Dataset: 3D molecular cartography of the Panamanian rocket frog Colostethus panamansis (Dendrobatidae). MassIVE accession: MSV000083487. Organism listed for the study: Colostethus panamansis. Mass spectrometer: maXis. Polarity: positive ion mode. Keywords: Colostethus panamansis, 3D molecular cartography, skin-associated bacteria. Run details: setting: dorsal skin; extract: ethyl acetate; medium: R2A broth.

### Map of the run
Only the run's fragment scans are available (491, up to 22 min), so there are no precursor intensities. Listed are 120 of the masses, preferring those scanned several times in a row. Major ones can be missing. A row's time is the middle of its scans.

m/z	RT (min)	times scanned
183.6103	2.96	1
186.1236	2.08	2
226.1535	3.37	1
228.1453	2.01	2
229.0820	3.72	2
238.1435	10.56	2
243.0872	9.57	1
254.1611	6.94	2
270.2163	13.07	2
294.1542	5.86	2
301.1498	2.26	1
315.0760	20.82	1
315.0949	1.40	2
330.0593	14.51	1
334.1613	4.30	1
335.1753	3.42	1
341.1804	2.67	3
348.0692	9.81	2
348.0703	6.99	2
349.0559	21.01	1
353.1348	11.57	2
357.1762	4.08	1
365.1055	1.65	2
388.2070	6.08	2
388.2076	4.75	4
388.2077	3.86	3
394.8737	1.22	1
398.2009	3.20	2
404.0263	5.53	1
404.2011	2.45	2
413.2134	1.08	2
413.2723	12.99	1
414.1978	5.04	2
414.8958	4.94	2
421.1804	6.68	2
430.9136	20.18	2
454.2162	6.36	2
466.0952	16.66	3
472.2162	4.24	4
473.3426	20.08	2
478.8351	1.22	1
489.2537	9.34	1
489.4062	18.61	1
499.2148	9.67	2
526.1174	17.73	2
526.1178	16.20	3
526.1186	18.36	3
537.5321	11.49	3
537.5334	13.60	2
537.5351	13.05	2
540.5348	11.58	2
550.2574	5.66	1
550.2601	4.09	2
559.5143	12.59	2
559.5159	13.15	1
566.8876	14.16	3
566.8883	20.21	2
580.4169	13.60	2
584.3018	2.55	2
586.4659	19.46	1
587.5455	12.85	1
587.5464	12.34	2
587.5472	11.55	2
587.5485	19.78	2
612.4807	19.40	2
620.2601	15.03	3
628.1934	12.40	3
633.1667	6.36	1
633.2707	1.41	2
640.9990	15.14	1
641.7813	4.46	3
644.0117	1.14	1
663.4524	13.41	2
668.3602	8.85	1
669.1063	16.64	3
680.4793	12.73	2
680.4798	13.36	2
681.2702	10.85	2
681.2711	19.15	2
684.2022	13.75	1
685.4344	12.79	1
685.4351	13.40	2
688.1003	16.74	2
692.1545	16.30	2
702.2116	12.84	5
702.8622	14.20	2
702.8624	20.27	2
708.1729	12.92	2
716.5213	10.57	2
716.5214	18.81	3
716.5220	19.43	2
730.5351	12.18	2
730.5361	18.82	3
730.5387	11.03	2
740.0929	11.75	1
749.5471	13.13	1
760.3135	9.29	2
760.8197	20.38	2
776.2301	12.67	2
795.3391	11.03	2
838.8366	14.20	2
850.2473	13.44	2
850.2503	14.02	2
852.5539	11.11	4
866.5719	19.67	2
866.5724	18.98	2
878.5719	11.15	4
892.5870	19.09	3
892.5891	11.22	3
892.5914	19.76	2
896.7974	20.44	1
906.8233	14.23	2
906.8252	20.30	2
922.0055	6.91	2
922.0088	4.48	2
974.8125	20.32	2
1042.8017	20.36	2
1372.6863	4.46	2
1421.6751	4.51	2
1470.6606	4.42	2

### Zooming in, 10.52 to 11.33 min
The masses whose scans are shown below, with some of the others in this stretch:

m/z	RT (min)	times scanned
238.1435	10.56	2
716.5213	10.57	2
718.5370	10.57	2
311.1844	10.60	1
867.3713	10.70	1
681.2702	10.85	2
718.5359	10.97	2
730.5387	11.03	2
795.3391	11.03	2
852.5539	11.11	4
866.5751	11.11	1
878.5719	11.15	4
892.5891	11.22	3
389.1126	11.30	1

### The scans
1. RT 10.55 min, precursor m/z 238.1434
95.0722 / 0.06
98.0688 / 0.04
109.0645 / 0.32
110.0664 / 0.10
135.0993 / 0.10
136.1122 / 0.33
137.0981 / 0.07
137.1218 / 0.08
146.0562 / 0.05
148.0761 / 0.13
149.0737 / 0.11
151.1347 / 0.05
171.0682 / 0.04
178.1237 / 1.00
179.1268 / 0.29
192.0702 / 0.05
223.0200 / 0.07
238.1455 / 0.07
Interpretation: Best ion formula, uncertain: C13H20NO3+. Estimated probability 0.58.
Peaks:
238.1455 = precursor
178.1237 = C11H16NO+ (C2H4O2 lost)
148.0761 = C9H10NO+ (C4H10O2 lost)
136.1122 = C9H14N+ (C4H6O3 lost)
109.0645 = C7H9O+ (C6H11NO2 lost)

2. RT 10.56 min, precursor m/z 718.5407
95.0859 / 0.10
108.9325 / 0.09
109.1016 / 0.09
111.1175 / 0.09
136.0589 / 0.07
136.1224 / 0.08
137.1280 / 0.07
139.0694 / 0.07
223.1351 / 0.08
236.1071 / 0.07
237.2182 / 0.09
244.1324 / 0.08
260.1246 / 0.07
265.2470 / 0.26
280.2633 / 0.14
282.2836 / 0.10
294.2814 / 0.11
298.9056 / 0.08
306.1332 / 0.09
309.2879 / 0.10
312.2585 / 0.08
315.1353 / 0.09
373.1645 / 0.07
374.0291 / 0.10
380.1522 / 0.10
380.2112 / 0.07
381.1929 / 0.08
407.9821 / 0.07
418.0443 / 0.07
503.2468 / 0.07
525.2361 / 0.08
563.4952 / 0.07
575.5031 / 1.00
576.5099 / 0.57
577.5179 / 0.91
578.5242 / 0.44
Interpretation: Fragments are those of a phosphatidylethanolamine. Mass fits PE 34:1, C39H76NO8P, as [M+H]+.
Peaks:
577.5179 = C37H69O4+ (C2H8NO4P lost)
576.5099 = C33H71NO4P+ (C6H6O4 lost)
575.5031 = C37H67O4+
294.2814 = C19H36NO+
280.2633 = C18H34NO+
260.1246 = C8H23NO6P+
136.0589 = C4H10NO4+
111.1175 = C8H15+
109.1016 = C8H13+
95.0859 = C7H11+

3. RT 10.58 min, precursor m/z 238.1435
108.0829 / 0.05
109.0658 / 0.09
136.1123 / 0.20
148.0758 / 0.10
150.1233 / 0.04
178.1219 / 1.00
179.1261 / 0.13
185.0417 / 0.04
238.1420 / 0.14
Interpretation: C13H20NO3+; most likely C13H19NO3 as [M+H]+. No structure assigned. Estimated probability 0.81.
Peaks:
238.1420 = precursor
178.1219 = C11H16NO+ (C2H4O2 lost)
148.0758 = C9H10NO+ (C4H10O2 lost)
136.1123 = C9H14N+ (C4H6O3 lost)
109.0658 = C7H9O+ (C6H11NO2 lost)

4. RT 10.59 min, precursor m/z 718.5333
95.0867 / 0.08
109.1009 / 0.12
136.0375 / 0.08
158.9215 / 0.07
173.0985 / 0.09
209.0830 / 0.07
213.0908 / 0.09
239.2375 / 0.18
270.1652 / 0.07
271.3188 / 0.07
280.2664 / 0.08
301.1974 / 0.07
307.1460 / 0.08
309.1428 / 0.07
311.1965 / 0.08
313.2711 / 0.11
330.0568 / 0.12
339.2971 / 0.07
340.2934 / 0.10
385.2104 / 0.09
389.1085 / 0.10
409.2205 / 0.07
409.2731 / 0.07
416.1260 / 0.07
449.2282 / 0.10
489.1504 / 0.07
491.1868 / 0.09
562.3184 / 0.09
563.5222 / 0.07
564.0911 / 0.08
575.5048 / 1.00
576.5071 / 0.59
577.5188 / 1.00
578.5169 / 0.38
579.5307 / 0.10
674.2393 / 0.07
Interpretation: Likely the lipid PE 34:2 (C39H74NO8P, [M+H]+). The selected precursor is its M+2 isotope peak. Estimated probability 0.73.

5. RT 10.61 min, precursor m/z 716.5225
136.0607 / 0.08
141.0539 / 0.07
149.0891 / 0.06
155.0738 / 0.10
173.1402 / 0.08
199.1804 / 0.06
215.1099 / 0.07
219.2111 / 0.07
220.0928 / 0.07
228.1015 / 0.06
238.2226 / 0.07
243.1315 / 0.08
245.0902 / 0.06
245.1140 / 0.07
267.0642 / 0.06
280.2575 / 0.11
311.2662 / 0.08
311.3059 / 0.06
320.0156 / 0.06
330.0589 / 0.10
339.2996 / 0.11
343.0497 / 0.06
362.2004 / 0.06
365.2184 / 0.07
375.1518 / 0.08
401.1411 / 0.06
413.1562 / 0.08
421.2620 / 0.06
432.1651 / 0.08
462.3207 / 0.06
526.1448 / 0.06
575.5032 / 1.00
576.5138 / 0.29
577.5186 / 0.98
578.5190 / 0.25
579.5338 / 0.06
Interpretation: [M+H]+ of PE 34:2, C39H74NO8P (rule-based lipid annotation).
Peaks:
579.5338 = C37H71O4+ (C2H4NO4P lost)
577.5186 = C37H69O4+ (C2H6NO4P lost)
575.5032 = C37H67O4+ (C2H8NO4P lost)
245.1140 = C8H22O6P+
219.2111 = C16H27+
141.0539 = C7H9O3+
136.0607 = C4H10NO4+

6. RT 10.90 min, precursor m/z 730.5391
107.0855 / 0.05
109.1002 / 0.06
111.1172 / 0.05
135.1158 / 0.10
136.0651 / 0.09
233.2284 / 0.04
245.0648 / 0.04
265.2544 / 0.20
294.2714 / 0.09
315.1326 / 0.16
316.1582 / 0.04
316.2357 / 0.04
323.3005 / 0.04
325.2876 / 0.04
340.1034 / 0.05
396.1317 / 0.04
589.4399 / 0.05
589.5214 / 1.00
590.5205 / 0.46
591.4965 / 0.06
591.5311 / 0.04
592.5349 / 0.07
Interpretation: PE 35:2, C40H76NO8P, [M+H]+; phosphatidylethanolamine by its class-specific fragments.
Peaks:
589.5214 = C38H69O4+ (C2H8NO4P lost)
325.2876 = C24H37+
265.2544 = C18H33O+
233.2284 = C17H29+
135.1158 = C10H15+
111.1172 = C8H15+
109.1002 = C8H13+
107.0855 = C8H11+

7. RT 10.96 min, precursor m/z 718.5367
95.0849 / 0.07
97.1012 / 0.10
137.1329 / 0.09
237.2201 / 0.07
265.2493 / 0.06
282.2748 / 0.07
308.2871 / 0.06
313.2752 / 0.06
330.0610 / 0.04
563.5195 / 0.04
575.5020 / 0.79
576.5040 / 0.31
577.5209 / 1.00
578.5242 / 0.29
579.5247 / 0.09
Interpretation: Level 3: PE 34:1 | C39H76NO8P | [M+H]+.
Peaks:
577.5209 = C37H69O4+ (C2H8NO4P lost)
563.5195 = C33H72O4P+ (C6H5NO4 lost)
313.2752 = C19H37O3+
237.2201 = C16H29O+
137.1329 = C10H17+
97.1012 = C7H13+
95.0849 = C7H11+

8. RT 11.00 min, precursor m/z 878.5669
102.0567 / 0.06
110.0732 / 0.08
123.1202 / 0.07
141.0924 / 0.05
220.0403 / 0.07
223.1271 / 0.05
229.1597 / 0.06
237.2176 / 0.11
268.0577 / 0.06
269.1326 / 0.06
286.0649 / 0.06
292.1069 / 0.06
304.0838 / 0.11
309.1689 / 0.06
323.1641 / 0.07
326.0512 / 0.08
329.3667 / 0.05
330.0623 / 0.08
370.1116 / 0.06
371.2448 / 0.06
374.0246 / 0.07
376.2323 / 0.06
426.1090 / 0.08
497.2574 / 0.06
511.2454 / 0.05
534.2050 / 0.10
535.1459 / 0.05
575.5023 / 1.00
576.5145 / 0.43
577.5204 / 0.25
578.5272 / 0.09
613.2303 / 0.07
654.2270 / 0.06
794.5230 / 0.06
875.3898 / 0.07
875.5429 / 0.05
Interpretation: Best ion formula, uncertain: C45H85NO13P+. This scan alone may not settle the call. Estimated probability 0.69.
Peaks:
794.5230 = C40H77NO12P+ (C5H8O lost)
578.5272 = C33H73NO4P+
577.5204 = C37H69O4+
575.5023 = C37H67O4+
511.2454 = C19H44O13P+
376.2323 = C18H34NO7+
371.2448 = C20H35O6+
309.1689 = C17H25O5+
304.0838 = C15H14NO6+
229.1597 = C16H21O+
141.0924 = C8H13O2+

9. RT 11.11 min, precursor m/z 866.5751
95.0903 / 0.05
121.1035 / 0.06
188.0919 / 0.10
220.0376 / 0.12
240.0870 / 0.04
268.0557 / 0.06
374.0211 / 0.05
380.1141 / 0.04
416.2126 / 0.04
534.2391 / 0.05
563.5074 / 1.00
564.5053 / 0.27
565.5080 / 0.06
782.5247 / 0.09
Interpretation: A weak lead: PI 35:2, C44H81O13P, [M+NH4]+. Estimated probability 0.58.
Peaks:
563.5074 = C36H67O4+
268.0557 = C8H15NO7P+
240.0870 = C11H14NO5+
188.0919 = C8H14NO4+

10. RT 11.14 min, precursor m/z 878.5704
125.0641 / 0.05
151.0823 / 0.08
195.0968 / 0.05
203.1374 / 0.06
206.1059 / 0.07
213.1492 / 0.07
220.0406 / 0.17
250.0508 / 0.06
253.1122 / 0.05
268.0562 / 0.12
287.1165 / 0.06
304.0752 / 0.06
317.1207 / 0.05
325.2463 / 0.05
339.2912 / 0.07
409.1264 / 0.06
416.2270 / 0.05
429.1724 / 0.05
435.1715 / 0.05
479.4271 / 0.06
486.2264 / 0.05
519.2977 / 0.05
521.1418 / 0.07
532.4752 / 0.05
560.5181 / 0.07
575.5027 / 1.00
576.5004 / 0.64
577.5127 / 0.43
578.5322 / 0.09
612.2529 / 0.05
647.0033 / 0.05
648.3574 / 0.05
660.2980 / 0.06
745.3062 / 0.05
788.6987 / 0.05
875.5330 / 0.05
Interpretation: Best ion formula, uncertain: C45H85NO13P+. This scan alone may not settle the call. Estimated probability 0.74.
Peaks:
578.5322 = C33H73NO4P+
576.5004 = C36H66NO4+
575.5027 = C37H67O4+
560.5181 = C33H71NO3P+
532.4752 = C34H62NO3+
339.2912 = C21H39O3+
268.0562 = C8H15NO7P+
250.0508 = C15H8NO3+
213.1492 = C12H21O3+

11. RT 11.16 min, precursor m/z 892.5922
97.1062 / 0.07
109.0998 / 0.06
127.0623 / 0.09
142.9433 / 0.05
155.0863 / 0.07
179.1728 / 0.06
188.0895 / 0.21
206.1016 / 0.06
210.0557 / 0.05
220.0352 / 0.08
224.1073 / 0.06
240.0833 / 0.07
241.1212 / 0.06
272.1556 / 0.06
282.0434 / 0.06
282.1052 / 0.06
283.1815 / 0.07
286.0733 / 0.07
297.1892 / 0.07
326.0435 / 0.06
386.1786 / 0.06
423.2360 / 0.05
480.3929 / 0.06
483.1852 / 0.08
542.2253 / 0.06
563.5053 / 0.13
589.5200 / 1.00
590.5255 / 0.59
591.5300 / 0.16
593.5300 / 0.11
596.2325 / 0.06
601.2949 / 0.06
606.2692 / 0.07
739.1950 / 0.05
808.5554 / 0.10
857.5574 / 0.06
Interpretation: Best ion formula, uncertain: C46H87NO13P+. This scan alone may not settle the call. Estimated probability 0.66.
Peaks:
857.5574 = C46H82O12P+ (H2O + NH3 lost)
601.2949 = C26H50O13P+
593.5300 = C34H74O5P+
590.5255 = C34H73NO4P+
589.5200 = C38H69O4+
563.5053 = C36H67O4+
297.1892 = C13H29O7+
286.0733 = C15H12NO5+
224.1073 = C15H14NO+
220.0352 = C7H11NO5P+
210.0557 = C13H8NO2+
206.1016 = C8H16NO5+
155.0863 = C12H11+
109.0998 = C8H13+

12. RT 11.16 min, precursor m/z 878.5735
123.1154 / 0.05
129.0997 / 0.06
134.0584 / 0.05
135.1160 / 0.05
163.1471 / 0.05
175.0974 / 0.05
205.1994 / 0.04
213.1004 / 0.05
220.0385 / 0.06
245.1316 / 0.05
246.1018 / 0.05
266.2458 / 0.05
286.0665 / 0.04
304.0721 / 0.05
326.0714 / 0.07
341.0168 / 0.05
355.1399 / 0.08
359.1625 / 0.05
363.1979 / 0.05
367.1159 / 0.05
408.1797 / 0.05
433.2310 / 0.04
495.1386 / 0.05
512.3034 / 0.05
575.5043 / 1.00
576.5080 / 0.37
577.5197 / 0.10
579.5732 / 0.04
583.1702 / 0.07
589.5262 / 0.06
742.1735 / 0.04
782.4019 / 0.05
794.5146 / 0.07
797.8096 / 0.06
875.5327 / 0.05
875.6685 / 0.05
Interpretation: Best ion formula, uncertain: C45H85NO13P+. Estimated probability 0.75. Likely class: Glycerophospholipids.
Peaks:
794.5146 = C40H77NO12P+ (C5H8O lost)
579.5732 = C38H75O3+
577.5197 = C37H69O4+
575.5043 = C37H67O4+
355.1399 = C17H23O8+
304.0721 = C15H15NO4P+
266.2458 = C17H32NO+
175.0974 = C8H15O4+
163.1471 = C12H19+
135.1160 = C10H15+
123.1154 = C9H15+

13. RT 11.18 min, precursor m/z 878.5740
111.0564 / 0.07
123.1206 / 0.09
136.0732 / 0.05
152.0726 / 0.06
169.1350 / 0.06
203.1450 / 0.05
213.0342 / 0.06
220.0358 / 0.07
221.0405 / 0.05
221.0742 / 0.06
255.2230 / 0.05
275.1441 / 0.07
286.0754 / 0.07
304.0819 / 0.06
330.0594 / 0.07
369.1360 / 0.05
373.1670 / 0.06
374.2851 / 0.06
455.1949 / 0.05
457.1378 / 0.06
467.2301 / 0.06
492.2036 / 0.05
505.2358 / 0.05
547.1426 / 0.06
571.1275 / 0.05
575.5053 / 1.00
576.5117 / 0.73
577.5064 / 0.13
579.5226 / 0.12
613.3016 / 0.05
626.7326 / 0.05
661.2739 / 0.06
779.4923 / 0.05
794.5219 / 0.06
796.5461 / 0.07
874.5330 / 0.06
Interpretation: Best ion formula, uncertain: C45H85NO13P+. Estimated probability 0.63. Likely class: Glycerophospholipids.
Peaks:
796.5461 = C44H79NO9P+
794.5219 = C40H77NO12P+ (C5H8O lost)
779.4923 = C43H72O10P+
613.3016 = C27H50O13P+
576.5117 = C33H71NO4P+
575.5053 = C37H67O4+
505.2358 = C20H42O12P+
275.1441 = C20H19O+
220.0358 = C7H11NO5P+
203.1450 = C14H19O+

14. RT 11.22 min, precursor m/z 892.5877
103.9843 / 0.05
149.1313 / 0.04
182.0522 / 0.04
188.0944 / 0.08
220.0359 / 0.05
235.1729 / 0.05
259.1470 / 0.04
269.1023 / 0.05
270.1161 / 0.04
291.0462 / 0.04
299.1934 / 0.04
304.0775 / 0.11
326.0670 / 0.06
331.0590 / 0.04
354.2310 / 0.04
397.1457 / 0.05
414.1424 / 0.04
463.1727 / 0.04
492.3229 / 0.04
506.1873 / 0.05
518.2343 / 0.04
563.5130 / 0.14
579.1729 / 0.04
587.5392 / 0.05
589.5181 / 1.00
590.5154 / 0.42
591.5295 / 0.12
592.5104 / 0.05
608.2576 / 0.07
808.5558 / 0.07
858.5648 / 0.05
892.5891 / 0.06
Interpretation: Best ion formula, uncertain: C46H87NO13P+. This scan alone may not settle the call. Estimated probability 0.62.
Peaks:
892.5891 = precursor
590.5154 = C37H68NO4+
589.5181 = C38H69O4+
587.5392 = C39H71O3+
563.5130 = C33H72O4P+
518.2343 = C20H41NO12P+
270.1161 = C9H20NO8+
269.1023 = C13H17O6+
220.0359 = C7H11NO5P+
149.1313 = C11H17+

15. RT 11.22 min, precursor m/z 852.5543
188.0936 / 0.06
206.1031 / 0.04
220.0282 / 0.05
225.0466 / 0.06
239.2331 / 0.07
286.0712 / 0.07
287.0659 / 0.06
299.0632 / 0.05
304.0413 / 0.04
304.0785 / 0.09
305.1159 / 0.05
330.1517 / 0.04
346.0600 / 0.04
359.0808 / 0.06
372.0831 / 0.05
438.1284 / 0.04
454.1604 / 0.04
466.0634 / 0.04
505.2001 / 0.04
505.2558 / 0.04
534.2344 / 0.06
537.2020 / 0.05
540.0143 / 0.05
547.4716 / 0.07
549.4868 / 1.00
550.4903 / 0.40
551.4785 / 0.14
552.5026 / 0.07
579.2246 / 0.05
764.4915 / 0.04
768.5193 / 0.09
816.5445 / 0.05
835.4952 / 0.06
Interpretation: Best ion formula, uncertain: C43H83NO13P+. This scan alone may not settle the call. Estimated probability 0.74.
Peaks:
764.4915 = C42H71NO9P+
551.4785 = C31H68O5P+
549.4868 = C35H65O4+
547.4716 = C35H63O4+
534.2344 = C20H41NO13P+
505.2558 = C24H42O9P+
505.2001 = C19H38O13P+
287.0659 = C12H16O6P+
206.1031 = C8H16NO5+
188.0936 = C8H14NO4+

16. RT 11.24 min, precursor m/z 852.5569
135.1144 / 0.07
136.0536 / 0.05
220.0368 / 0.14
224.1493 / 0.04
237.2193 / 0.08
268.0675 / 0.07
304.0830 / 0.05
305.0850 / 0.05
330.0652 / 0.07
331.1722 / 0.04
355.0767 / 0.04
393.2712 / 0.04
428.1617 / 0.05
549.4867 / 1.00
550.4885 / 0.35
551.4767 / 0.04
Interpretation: Likely the lipid PI 34:2 (C43H79O13P, [M+NH4]+). Estimated probability 0.75.
Peaks:
551.4767 = C31H68O5P+
549.4867 = C35H65O4+
305.0850 = C12H17O9+
304.0830 = C15H14NO6+
268.0675 = C8H14NO9+
237.2193 = C16H29O+
224.1493 = C9H22NO5+

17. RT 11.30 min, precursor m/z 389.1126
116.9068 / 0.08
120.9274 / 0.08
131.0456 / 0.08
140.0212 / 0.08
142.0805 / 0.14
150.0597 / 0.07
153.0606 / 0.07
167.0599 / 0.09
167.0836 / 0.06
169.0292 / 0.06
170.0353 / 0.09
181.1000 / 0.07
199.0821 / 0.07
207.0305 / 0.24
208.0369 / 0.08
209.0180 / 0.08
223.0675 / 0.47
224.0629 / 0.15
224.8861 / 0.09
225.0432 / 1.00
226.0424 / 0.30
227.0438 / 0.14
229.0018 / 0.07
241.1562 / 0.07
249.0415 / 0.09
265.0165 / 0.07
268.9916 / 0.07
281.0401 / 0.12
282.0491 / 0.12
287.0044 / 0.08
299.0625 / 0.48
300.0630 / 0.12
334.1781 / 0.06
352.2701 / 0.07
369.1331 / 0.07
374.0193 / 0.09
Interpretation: Likely siloxane background ion. Estimated probability 0.71.

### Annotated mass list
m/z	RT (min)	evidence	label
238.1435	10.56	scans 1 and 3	probably C13H19NO3 [M+H]+
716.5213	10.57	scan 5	PE 34:2, C39H74NO8P [M+H]+
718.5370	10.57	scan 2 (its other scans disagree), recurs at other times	PE 34:1, C39H76NO8P [M+H]+ (perhaps background, or a peak's tail)
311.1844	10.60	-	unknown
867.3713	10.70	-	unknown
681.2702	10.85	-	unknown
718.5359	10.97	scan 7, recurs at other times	PE 34:1, C39H76NO8P [M+H]+ (perhaps background, or a peak's tail)
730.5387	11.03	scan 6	PE 35:2, C40H76NO8P [M+H]+
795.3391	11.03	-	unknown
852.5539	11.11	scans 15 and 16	likely PI 34:2, C43H79O13P [M+NH4]+
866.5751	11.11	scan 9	tentatively PI 35:2, C44H81O13P [M+NH4]+
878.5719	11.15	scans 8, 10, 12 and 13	tentatively C45H85NO13P+
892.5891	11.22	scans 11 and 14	tentatively C46H87NO13P+
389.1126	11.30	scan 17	probably a siloxane background ion